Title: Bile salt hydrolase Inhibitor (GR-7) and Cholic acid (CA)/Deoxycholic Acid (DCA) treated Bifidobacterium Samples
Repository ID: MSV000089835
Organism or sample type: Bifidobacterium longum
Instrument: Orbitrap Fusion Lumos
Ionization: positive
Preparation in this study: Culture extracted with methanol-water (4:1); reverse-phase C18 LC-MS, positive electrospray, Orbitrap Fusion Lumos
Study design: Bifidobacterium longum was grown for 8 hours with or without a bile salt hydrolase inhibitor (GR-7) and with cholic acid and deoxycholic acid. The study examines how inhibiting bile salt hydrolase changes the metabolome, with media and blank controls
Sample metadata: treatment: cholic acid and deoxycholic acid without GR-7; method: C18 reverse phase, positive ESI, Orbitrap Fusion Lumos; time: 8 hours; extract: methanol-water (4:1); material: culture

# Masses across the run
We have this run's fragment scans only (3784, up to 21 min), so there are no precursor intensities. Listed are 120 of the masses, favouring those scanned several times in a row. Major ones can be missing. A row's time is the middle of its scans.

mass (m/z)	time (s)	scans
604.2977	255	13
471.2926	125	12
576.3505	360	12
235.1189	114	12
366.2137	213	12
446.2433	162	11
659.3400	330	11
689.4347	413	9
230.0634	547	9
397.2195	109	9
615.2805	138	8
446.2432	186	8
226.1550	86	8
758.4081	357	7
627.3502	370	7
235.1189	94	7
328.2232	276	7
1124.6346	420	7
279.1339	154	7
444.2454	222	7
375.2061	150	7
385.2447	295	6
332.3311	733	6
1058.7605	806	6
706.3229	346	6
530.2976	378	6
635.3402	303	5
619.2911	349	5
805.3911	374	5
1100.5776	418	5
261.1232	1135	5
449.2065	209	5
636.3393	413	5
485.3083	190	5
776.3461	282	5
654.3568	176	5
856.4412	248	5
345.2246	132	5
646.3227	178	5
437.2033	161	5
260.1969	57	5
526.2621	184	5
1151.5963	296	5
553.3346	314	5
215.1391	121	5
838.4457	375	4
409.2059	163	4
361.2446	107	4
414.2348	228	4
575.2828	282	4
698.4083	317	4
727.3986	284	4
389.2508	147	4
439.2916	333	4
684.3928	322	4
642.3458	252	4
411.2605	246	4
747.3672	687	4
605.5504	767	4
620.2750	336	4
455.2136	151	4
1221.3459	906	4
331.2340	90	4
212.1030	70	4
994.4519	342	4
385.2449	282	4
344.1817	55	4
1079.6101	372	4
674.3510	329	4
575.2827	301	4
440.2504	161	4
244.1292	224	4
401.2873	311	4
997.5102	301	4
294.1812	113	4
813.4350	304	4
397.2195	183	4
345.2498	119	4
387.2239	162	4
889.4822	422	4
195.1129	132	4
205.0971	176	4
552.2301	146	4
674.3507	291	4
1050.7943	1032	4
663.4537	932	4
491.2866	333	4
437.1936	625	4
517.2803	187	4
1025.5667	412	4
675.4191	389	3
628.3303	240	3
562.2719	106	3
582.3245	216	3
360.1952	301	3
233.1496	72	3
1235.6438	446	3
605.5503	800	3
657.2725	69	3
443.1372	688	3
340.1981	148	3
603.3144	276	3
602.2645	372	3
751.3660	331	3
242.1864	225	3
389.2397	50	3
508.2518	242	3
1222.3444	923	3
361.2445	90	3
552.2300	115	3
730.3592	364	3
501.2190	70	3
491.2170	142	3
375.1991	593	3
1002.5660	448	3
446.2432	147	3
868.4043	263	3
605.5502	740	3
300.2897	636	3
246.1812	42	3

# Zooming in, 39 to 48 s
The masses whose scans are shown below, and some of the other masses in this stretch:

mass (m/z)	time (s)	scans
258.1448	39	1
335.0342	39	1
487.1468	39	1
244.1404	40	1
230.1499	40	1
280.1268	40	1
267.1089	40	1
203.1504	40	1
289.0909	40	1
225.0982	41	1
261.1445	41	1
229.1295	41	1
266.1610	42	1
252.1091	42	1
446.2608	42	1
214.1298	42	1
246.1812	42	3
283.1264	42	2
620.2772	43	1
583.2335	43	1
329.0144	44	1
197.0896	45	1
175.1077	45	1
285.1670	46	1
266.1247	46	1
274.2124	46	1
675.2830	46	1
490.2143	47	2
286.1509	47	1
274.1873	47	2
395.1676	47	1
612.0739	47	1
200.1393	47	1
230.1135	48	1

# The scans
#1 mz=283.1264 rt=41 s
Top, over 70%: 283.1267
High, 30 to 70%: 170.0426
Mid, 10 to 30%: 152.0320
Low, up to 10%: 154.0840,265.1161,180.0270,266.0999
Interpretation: Ion C11H20N2NaO5+, likely [M+Na]+ of C11H20N2O5; structure open.
Chance of each structure for C11H20N2O5 [M+Na]+:
- gamma-Glutamylleucine, CC(C)CC(NC(=O)CCC(N)C(=O)O)C(=O)O 13%
- gamma-Glu-Ile, CCC(C)C(NC(=O)CCC(N)C(=O)O)C(=O)O 5%
- Leu-Glu, CC(C)CC(N)C(=O)NC(CCC(=O)O)C(=O)O 4%
- Glu-Leu, CC(C)CC(NC(=O)C(N)CCC(=O)O)C(=O)O 3%
- other 75%
Peak assignments:
- 152.0320 C5H7NNaO3+ (C6H13NO2 lost)
- 154.0840 C6H13NNaO2+ (C5H7NO3 lost)
- 170.0426 C5H9NNaO4+ (C6H11NO lost)
- 180.0270 C6H7NNaO4+ (C5H13NO lost)
- 265.1161 C11H18N2NaO4+ (H2O lost)
- 283.1267 C11H20N2NaO5+ (precursor)

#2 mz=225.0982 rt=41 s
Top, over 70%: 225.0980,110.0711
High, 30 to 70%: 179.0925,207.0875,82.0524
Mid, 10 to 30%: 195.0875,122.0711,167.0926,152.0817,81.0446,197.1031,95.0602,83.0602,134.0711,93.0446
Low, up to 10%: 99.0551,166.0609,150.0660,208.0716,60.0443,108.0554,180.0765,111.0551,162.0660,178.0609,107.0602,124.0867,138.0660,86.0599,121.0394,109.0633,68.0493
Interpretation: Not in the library, but it fragments like Ser-His (NC(CO)C(=O)NC(Cc1cnc[nH]1)C(=O)O) offset by -18.0106 = -H2O. Ion formula C9H13N4O3+. Treat the relationship as a lead only.
Peak assignments:
- 60.0443 C2H6NO+ (C7H7N3O2 lost)
- 68.0493 C4H6N+ (C5H7N3O3 lost)
- 81.0446 C4H5N2+ (C5H8N2O3 lost)
- 83.0602 C4H7N2+ (C5H6N2O3 lost)
- 93.0446 C5H5N2+ (C4H8N2O3 lost)
- 95.0602 C5H7N2+ (C4H6N2O3 lost)
- 99.0551 C4H7N2O+ (C5H6N2O2 lost)
- 107.0602 C6H7N2+ (C3H6N2O3 lost)
- 108.0554 C5H6N3+ (C4H7NO3 lost)
- 110.0711 C5H8N3+ (C4H5NO3 lost)
- 111.0551 C5H7N2O+ (C4H6N2O2 lost)
- 122.0711 C6H8N3+ (C3H5NO3 lost)
- 124.0867 C6H10N3+ (C3H3NO3 lost)
- 134.0711 C7H8N3+ (C2H5NO3 lost)
- 138.0660 C6H8N3O+ (C3H5NO2 lost)
- 150.0660 C7H8N3O+ (C2H5NO2 lost)
- 152.0817 C7H10N3O+ (C2H3NO2 lost)
- 162.0660 C8H8N3O+ (CH5NO2 lost)
- 166.0609 C7H8N3O2+ (C2H5NO lost)
- 167.0926 C7H11N4O+ (C2H2O2 lost)
- 178.0609 C8H8N3O2+ (CH5NO lost)
- 179.0925 C8H11N4O+ (CH2O2 lost)
- 180.0765 C8H10N3O2+ (CH3NO lost)
- 195.0875 C8H11N4O2+ (CH2O lost)
- 197.1031 C8H13N4O2+ (CO lost)
- 207.0875 C9H11N4O2+ (H2O lost)
- 208.0716 C9H10N3O3+ (NH3 lost)
- 225.0980 C9H13N4O3+ (precursor)

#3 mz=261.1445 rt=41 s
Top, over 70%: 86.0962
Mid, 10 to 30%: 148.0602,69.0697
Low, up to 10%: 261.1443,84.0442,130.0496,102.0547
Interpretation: Appears at about the same time as scan 1, and the two masses fit one molecule, C11H20N2O5, as [M+Na]+ there and [M+H]+ here. C11H20N2O5, seen as [M+H]+. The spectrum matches Leu-Glu, CC(C)CC(N)C(=O)NC(CCC(=O)O)C(=O)O (MSI level 2). Ambiguous: Isoleucylglutamate (CCC(C)C(N)C(=O)NC(CCC(=O)O)C(=O)O) fits too.
Peak assignments:
- 69.0697 C5H9+ (C6H12N2O5 lost)
- 84.0442 C4H6NO+ (C7H15NO4 lost)
- 86.0962 C5H12N+ (C6H9NO5 lost)
- 102.0547 C4H8NO2+ (C7H13NO3 lost)
- 130.0496 C5H8NO3+ (C6H13NO2 lost)
- 148.0602 C5H10NO4+ (C6H11NO lost)
- 261.1443 C11H21N2O5+ (precursor)

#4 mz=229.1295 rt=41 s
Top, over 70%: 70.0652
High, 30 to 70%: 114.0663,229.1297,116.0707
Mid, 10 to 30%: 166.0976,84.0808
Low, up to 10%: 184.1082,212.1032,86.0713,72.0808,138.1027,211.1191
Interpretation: [M+H]+ of C9H16N4O3. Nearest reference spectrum N(delta)-(5-Methyl-4-oxo-2-imidazolin-2-yl)ornithine, CC1N=C(NCCCC(N)C(=O)O)NC1=O; the fit is partial, so an isomer is as likely. The spectrum does not separate it from Cc1[nH]c(NCCCC(N)C(=O)O)nc1O.
Peak assignments:
- 70.0652 C4H8N+ (C5H9N3O3 lost)
- 86.0713 C3H8N3+ (C6H9NO3 lost)
- 114.0663 C4H8N3O+ (C5H9NO2 lost)
- 116.0707 C5H10NO2+ (C4H7N3O lost)
- 166.0976 C8H12N3O+ (CH5NO2 lost)
- 184.1082 C8H14N3O2+ (CH3NO lost)
- 211.1191 C9H15N4O2+ (H2O lost)
- 212.1032 C9H14N3O3+ (NH3 lost)
- 229.1297 C9H17N4O3+ (precursor)

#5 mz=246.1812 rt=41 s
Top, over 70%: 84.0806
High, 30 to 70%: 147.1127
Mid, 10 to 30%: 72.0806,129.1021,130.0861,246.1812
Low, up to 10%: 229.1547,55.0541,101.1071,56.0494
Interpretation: Ion C11H24N3O3+, likely [M+H]+ of C11H23N3O3; structure open.
Peak assignments:
- 72.0806 C4H10N+ (C7H14N2O3 lost)
- 84.0806 C5H10N+ (C6H14N2O3 lost)
- 129.1021 C6H13N2O+ (C5H11NO2 lost)
- 130.0861 C6H12NO2+ (C5H12N2O lost)
- 147.1127 C6H15N2O2+ (C5H9NO lost)
- 229.1547 C11H21N2O3+ (NH3 lost)
- 246.1812 C11H24N3O3+ (precursor)

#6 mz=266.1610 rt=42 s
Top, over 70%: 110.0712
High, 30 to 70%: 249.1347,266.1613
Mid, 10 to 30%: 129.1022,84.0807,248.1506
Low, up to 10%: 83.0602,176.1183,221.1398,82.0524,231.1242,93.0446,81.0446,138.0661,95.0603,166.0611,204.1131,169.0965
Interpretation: Ion C12H20N5O2+, likely [M+H]+ of C12H19N5O2; structure open.
Chance of each structure for C12H19N5O2 [M+H]+:
- NCCCCC1NC(=O)C(Cc2cnc[nH]2)NC1=O (in silico) 15%
- other 85%
Peak assignments:
- 81.0446 C4H5N2+ (C8H15N3O2 lost)
- 83.0602 C4H7N2+ (C8H13N3O2 lost)
- 84.0807 C5H10N+ (C7H10N4O2 lost)
- 93.0446 C5H5N2+ (C7H15N3O2 lost)
- 110.0712 C5H8N3+ (C7H12N2O2 lost)
- 129.1022 C6H13N2O+ (C6H7N3O lost)
- 176.1183 C10H14N3+ (C2H6N2O2 lost)
- 231.1242 C12H15N4O+ (H2O + NH3 lost)
- 248.1506 C12H18N5O+ (H2O lost)
- 249.1347 C12H17N4O2+ (NH3 lost)
- 266.1613 C12H20N5O2+ (precursor)

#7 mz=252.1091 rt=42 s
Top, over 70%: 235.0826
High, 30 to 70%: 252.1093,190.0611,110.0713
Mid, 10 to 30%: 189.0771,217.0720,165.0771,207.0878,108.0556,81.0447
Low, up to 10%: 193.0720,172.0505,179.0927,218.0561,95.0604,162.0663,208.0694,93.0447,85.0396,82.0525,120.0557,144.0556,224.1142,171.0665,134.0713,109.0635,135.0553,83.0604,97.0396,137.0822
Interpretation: Ion C10H14N5O3+, likely [M+H]+ of C10H13N5O3; structure open.
Chance of each structure:
- NC(=O)CC1NC(=O)C(Cc2cnc[nH]2)NC1=O as [M+H]+ (in silico) 20%
- Asparaginyl-Histidine, NC(=O)CC(N)C(=O)NC(Cc1c[nH]cn1)C(=O)O as [M+H-H2O]+ 4%
- other 76%
Peak assignments:
- 81.0447 C4H5N2+ (C6H9N3O3 lost)
- 85.0396 C3H5N2O+ (C7H9N3O2 lost)
- 93.0447 C5H5N2+ (C5H9N3O3 lost)
- 95.0604 C5H7N2+ (C5H7N3O3 lost)
- 108.0556 C5H6N3+ (C5H8N2O3 lost)
- 110.0713 C5H8N3+ (C5H6N2O3 lost)
- 120.0557 C6H6N3+ (C4H8N2O3 lost)
- 144.0556 C8H6N3+ (C2H8N2O3 lost)
- 162.0663 C8H8N3O+ (C2H6N2O2 lost)
- 165.0771 C7H9N4O+ (C3H5NO2 lost)
- 172.0505 C9H6N3O+
- 179.0927 C8H11N4O+ (C2H3NO2 lost)
- 189.0771 C9H9N4O+ (CH5NO2 lost)
- 190.0611 C9H8N3O2+ (CH6N2O lost)
- 193.0720 C8H9N4O2+ (C2H5NO lost)
- 207.0878 C9H11N4O2+ (CH3NO lost)
- 217.0720 C10H9N4O2+ (H2O + NH3 lost)
- 235.0826 C10H11N4O3+ (NH3 lost)
- 252.1093 C10H14N5O3+ (precursor)

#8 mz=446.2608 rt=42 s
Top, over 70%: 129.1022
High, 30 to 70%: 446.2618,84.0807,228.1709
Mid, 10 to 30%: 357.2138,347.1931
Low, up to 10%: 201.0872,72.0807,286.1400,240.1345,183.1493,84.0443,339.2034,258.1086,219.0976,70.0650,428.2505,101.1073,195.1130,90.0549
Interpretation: Ion C19H36N5O7+, likely [M+H]+ of C19H35N5O7; structure open.
Peak assignments:
- 72.0807 C4H10N+
- 84.0807 C5H10N+
- 129.1022 C6H13N2O+
- 183.1493 C10H19N2O+
- 201.0872 C8H13N2O4+
- 228.1709 C11H22N3O2+
- 240.1345 C11H18N3O3+
- 286.1400 C12H20N3O5+ (C7H16N2O2 lost)
- 347.1931 C14H27N4O6+ (C5H9NO lost)
- 357.2138 C16H29N4O5+ (C3H7NO2 lost)
- 446.2618 C19H36N5O7+ (precursor)

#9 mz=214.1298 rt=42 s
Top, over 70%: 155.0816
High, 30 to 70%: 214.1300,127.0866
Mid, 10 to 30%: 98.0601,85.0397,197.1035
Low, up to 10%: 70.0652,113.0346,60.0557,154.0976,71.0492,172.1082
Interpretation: Ion C8H16N5O2+, likely [M+H]+ of C8H15N5O2; structure open. Class: Carboxylic acids and derivatives.
Chance of each structure for C8H15N5O2 [M+H]+:
- 2-[3-[(2S)-3,6-dioxopiperazin-2-yl]propyl]guanidine, NC(N)=NCCCC1NC(=O)CNC1=O 46%
- other 54%
Peak assignments:
- 70.0652 C4H8N+ (C4H8N4O2 lost)
- 85.0397 C3H5N2O+ (C5H11N3O lost)
- 98.0601 C5H8NO+ (C3H8N4O lost)
- 113.0346 C4H5N2O2+ (C4H11N3 lost)
- 127.0866 C6H11N2O+ (C2H5N3O lost)
- 154.0976 C7H12N3O+ (CH4N2O lost)
- 155.0816 C7H11N2O2+ (CH5N3 lost)
- 197.1035 C8H13N4O2+ (NH3 lost)
- 214.1300 C8H16N5O2+ (precursor)

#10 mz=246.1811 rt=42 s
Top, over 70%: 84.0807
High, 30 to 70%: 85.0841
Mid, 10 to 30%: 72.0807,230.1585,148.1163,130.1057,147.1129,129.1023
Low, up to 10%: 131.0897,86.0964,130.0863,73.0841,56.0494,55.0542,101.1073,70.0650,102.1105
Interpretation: [M+H]+ of C11H23N3O3; a weak lead is Lysylvaline, CC(C)C(NC(=O)C(N)CCCCN)C(=O)O or something close to it.
Chance of each structure for C11H23N3O3 [M+H]+:
- Lysylvaline, CC(C)C(NC(=O)C(N)CCCCN)C(=O)O 23%
- other 77%
Peak assignments:
- 56.0494 C3H6N+ (C8H18N2O3 lost)
- 72.0807 C4H10N+ (C7H14N2O3 lost)
- 84.0807 C5H10N+ (C6H14N2O3 lost)
- 86.0964 C5H12N+ (C6H12N2O3 lost)
- 129.1023 C6H13N2O+ (C5H11NO2 lost)
- 130.0863 C6H12NO2+ (C5H12N2O lost)
- 147.1129 C6H15N2O2+ (C5H9NO lost)

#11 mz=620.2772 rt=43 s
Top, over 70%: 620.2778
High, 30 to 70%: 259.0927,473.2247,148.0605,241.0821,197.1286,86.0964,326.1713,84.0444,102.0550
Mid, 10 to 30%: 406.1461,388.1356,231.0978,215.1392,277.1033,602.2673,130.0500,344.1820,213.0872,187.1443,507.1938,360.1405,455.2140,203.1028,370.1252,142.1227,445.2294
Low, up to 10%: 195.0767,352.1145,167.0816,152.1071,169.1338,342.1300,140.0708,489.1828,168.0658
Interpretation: Ion C25H42N5O13+, likely [M+H]+ of C25H41N5O13; structure open.
Chance of each structure for C25H41N5O13 [M+H]+:
- CC(C)CC(N)C(=O)NC(C(=O)NC(CCC(=O)O)C(=O)NC(CCC(=O)O)C(=O)NC(CCC(=O)O)C(=O)O)C(C)O (in silico) 9%
- CCC(C)C(N)C(=O)NC(C(=O)NC(CCC(=O)O)C(=O)NC(CCC(=O)O)C(=O)NC(CCC(=O)O)C(=O)O)C(C)O (in silico) 4%
- other 87%
Peak assignments:
- 84.0444 C4H6NO+
- 86.0964 C5H12N+
- 102.0550 C4H8NO2+
- 130.0500 C5H8NO3+
- 140.0708 C7H10NO2+
- 142.1227 C8H16NO+
- 148.0605 C5H10NO4+
- 152.1071 C9H14NO+
- 167.0816 C8H11N2O2+
- 168.0658 C8H10NO3+
- 169.1338 C9H17N2O+
- 187.1443 C9H19N2O2+
- 195.0767 C9H11N2O3+
- 197.1286 C10H17N2O2+
- 203.1028 C8H15N2O4+
- 213.0872 C9H13N2O4+
- 215.1392 C10H19N2O3+
- 231.0978 C9H15N2O5+
- 241.0821 C10H13N2O5+
- 259.0927 C10H15N2O6+
- 277.1033 C10H17N2O7+
- 326.1713 C15H24N3O5+
- 342.1300 C14H20N3O7+
- 344.1820 C15H26N3O6+
- 352.1145 C15H18N3O7+
- 360.1405 C14H22N3O8+
- 388.1356 C15H22N3O9+
- 406.1461 C15H24N3O10+
- 445.2294 C19H33N4O8+ (C6H9NO5 lost)
- 455.2140 C20H31N4O8+ (C5H11NO5 lost)
- 473.2247 C20H33N4O9+ (C5H9NO4 lost)
- 489.1828 C19H29N4O11+ (C6H13NO2 lost)
- 507.1938 C19H31N4O12+ (C6H11NO lost)
- 602.2673 C25H40N5O12+ (H2O lost)
- 620.2778 C25H42N5O13+ (precursor)

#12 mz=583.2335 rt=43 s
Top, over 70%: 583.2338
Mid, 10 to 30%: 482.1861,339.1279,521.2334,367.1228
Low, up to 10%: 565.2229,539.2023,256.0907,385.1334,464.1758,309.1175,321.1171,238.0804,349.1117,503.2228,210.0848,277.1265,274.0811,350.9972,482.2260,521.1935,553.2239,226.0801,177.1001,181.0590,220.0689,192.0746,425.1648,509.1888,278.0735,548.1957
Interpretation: Precursor loses H2O to 565.2229. No formula scored well. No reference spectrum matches.

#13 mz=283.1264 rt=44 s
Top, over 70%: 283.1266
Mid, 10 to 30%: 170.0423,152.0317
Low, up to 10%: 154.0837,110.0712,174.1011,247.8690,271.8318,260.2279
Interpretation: Elutes with scan 3, and together they fit one molecule, C11H20N2O5, as [M+H]+ there and [M+Na]+ here. That would make the ion C11H20N2NaO5+.
Chance of each structure for C11H20N2O5 [M+Na]+:
- gamma-Glutamylleucine, CC(C)CC(NC(=O)CCC(N)C(=O)O)C(=O)O 13%
- gamma-Glu-Ile, CCC(C)C(NC(=O)CCC(N)C(=O)O)C(=O)O 5%
- Leu-Glu, CC(C)CC(N)C(=O)NC(CCC(=O)O)C(=O)O 4%
- Glu-Leu, CC(C)CC(NC(=O)C(N)CCC(=O)O)C(=O)O 3%
- other 75%
Peak assignments:
- 152.0317 C5H7NNaO3+ (C6H13NO2 lost)
- 154.0837 C6H13NNaO2+ (C5H7NO3 lost)
- 170.0423 C5H9NNaO4+ (C6H11NO lost)
- 283.1266 C11H20N2NaO5+ (precursor)

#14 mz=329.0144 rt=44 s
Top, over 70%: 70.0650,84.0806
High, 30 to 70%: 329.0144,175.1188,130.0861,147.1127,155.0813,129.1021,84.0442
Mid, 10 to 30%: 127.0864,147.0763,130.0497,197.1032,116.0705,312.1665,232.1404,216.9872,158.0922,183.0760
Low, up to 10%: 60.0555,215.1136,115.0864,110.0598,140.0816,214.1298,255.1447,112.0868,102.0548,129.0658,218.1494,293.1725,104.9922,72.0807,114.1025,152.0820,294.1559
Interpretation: Composition C9H11N2NaO8P+; not identified further. This ion alone may not settle the call.
Peak assignments:
- 70.0650 C4H8N+
- 84.0442 C4H6NO+
- 84.0806 C5H10N+
- 102.0548 C4H8NO2+
- 110.0598 C6H8NO+
- 116.0705 C5H10NO2+
- 127.0864 C6H11N2O+
- 129.0658 C5H9N2O2+ (C4H2NaO6P lost)
- 130.0497 C5H8NO3+ (C4H3NNaO5P lost)
- 155.0813 C7H11N2O2+ (C2NaO6P lost)
- 183.0760 C8H11N2O3+ (CNaO5P lost)
- 216.9872 C5H7NaO6P+ (C4H4N2O2 lost)
- 329.0144 C9H11N2NaO8P+ (precursor)

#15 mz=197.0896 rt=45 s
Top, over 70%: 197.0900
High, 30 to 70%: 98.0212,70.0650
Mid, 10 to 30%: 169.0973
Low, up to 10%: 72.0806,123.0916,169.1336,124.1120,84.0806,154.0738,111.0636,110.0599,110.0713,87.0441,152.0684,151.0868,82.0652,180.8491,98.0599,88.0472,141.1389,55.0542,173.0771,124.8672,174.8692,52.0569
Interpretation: Precursor loses CH3NO to 152.0684. By mass alone: 98.0599 C5H8NO+, 87.0441 C4H7O2+, 84.0806 C5H10N+, 82.0652 C5H8N+, 72.0806 C4H10N+, 70.0650 C4H8N+, 55.0542 C4H7+. No formula scored well. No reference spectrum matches.

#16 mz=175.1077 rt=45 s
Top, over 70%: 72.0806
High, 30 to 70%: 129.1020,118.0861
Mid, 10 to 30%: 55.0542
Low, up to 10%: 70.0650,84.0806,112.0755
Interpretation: [M+H]+ of C7H14N2O3; a weak lead is Gly-Val, CC(C)C(NC(=O)CN)C(=O)O or something close to it. Class: Carboxylic acids and derivatives.
Peak assignments:
- 55.0542 C4H7+ (C3H8N2O3 lost)
- 70.0650 C4H8N+ (C3H7NO3 lost)
- 72.0806 C4H10N+ (C3H5NO3 lost)
- 118.0861 C5H12NO2+ (C2H3NO lost)
- 129.1020 C6H13N2O+ (CH2O2 lost)

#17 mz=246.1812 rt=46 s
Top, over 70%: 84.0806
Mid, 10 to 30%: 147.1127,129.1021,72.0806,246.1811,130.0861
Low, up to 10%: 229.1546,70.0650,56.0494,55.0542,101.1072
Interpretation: Ion C11H24N3O3+, likely [M+H]+ of C11H23N3O3; structure open. Class: Carboxylic acids and derivatives.
Peak assignments:
- 70.0650 C4H8N+ (C7H16N2O3 lost)
- 72.0806 C4H10N+ (C7H14N2O3 lost)
- 84.0806 C5H10N+ (C6H14N2O3 lost)
- 129.1021 C6H13N2O+ (C5H11NO2 lost)
- 130.0861 C6H12NO2+ (C5H12N2O lost)
- 147.1127 C6H15N2O2+ (C5H9NO lost)
- 229.1546 C11H21N2O3+ (NH3 lost)
- 246.1811 C11H24N3O3+ (precursor)

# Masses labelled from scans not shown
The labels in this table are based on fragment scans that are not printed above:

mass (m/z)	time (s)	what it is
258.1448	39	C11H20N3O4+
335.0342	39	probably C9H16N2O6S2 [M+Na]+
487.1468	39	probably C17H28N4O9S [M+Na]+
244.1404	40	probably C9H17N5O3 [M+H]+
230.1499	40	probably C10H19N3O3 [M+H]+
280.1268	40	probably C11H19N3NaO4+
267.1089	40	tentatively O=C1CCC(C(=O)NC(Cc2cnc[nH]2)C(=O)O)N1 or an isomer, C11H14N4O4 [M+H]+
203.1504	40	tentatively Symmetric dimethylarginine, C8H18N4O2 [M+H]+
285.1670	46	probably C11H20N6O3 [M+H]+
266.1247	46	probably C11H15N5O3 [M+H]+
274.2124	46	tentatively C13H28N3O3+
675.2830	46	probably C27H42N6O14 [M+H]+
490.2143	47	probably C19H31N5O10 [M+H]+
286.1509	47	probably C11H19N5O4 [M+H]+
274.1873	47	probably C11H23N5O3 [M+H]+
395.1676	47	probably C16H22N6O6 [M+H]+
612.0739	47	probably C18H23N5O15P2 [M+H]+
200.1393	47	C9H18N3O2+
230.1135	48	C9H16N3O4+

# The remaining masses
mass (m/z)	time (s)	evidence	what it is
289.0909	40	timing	probably [M+Na]+ of the molecule that gives 267.1089 (tentatively O=C1CCC(C(=O)NC(Cc2cnc[nH]2)C(=O)O)N1 or an isomer)
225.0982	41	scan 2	C9H13N4O3+
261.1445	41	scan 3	putatively Leu-Glu or an isomer, C11H20N2O5 [M+H]+
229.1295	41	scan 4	tentatively N(delta)-(5-Methyl-4-oxo-2-imidazolin-2-yl)ornithine or an isomer, C9H16N4O3 [M+H]+
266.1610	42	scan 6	probably C12H19N5O2 [M+H]+
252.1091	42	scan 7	probably C10H13N5O3 [M+H]+
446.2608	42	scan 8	probably C19H35N5O7 [M+H]+
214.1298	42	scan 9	probably C8H15N5O2 [M+H]+
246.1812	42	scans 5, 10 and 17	tentatively Lysylvaline or an isomer, C11H23N3O3 [M+H]+
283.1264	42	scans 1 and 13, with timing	probably [M+Na]+ of the molecule that gives 261.1445 (putatively Leu-Glu or an isomer)
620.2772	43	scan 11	probably C25H41N5O13 [M+H]+
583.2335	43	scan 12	unlabelled
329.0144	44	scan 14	probably C9H11N2NaO8P+
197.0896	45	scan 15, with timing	probably [M+Na]+ of the molecule that gives 175.1077 (tentatively Gly-Val or an isomer)
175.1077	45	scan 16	tentatively Gly-Val or an isomer, C7H14N2O3 [M+H]+

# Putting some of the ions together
- At 40 s, 2 masses probably come from one molecule, tentatively O=C1CCC(C(=O)NC(Cc2cnc[nH]2)C(=O)O)N1 or an isomer (C11H14N4O4): 267.1089 [M+H]+ and 289.0909 [M+Na]+.
- At 41 s, 2 masses probably come from one molecule, putatively Leu-Glu or an isomer (C11H20N2O5): 261.1445 [M+H]+ and 283.1264 [M+Na]+.
- At 45 s, 2 masses probably come from one molecule, tentatively Gly-Val or an isomer (C7H14N2O3): 175.1077 [M+H]+ and 197.0896 [M+Na]+.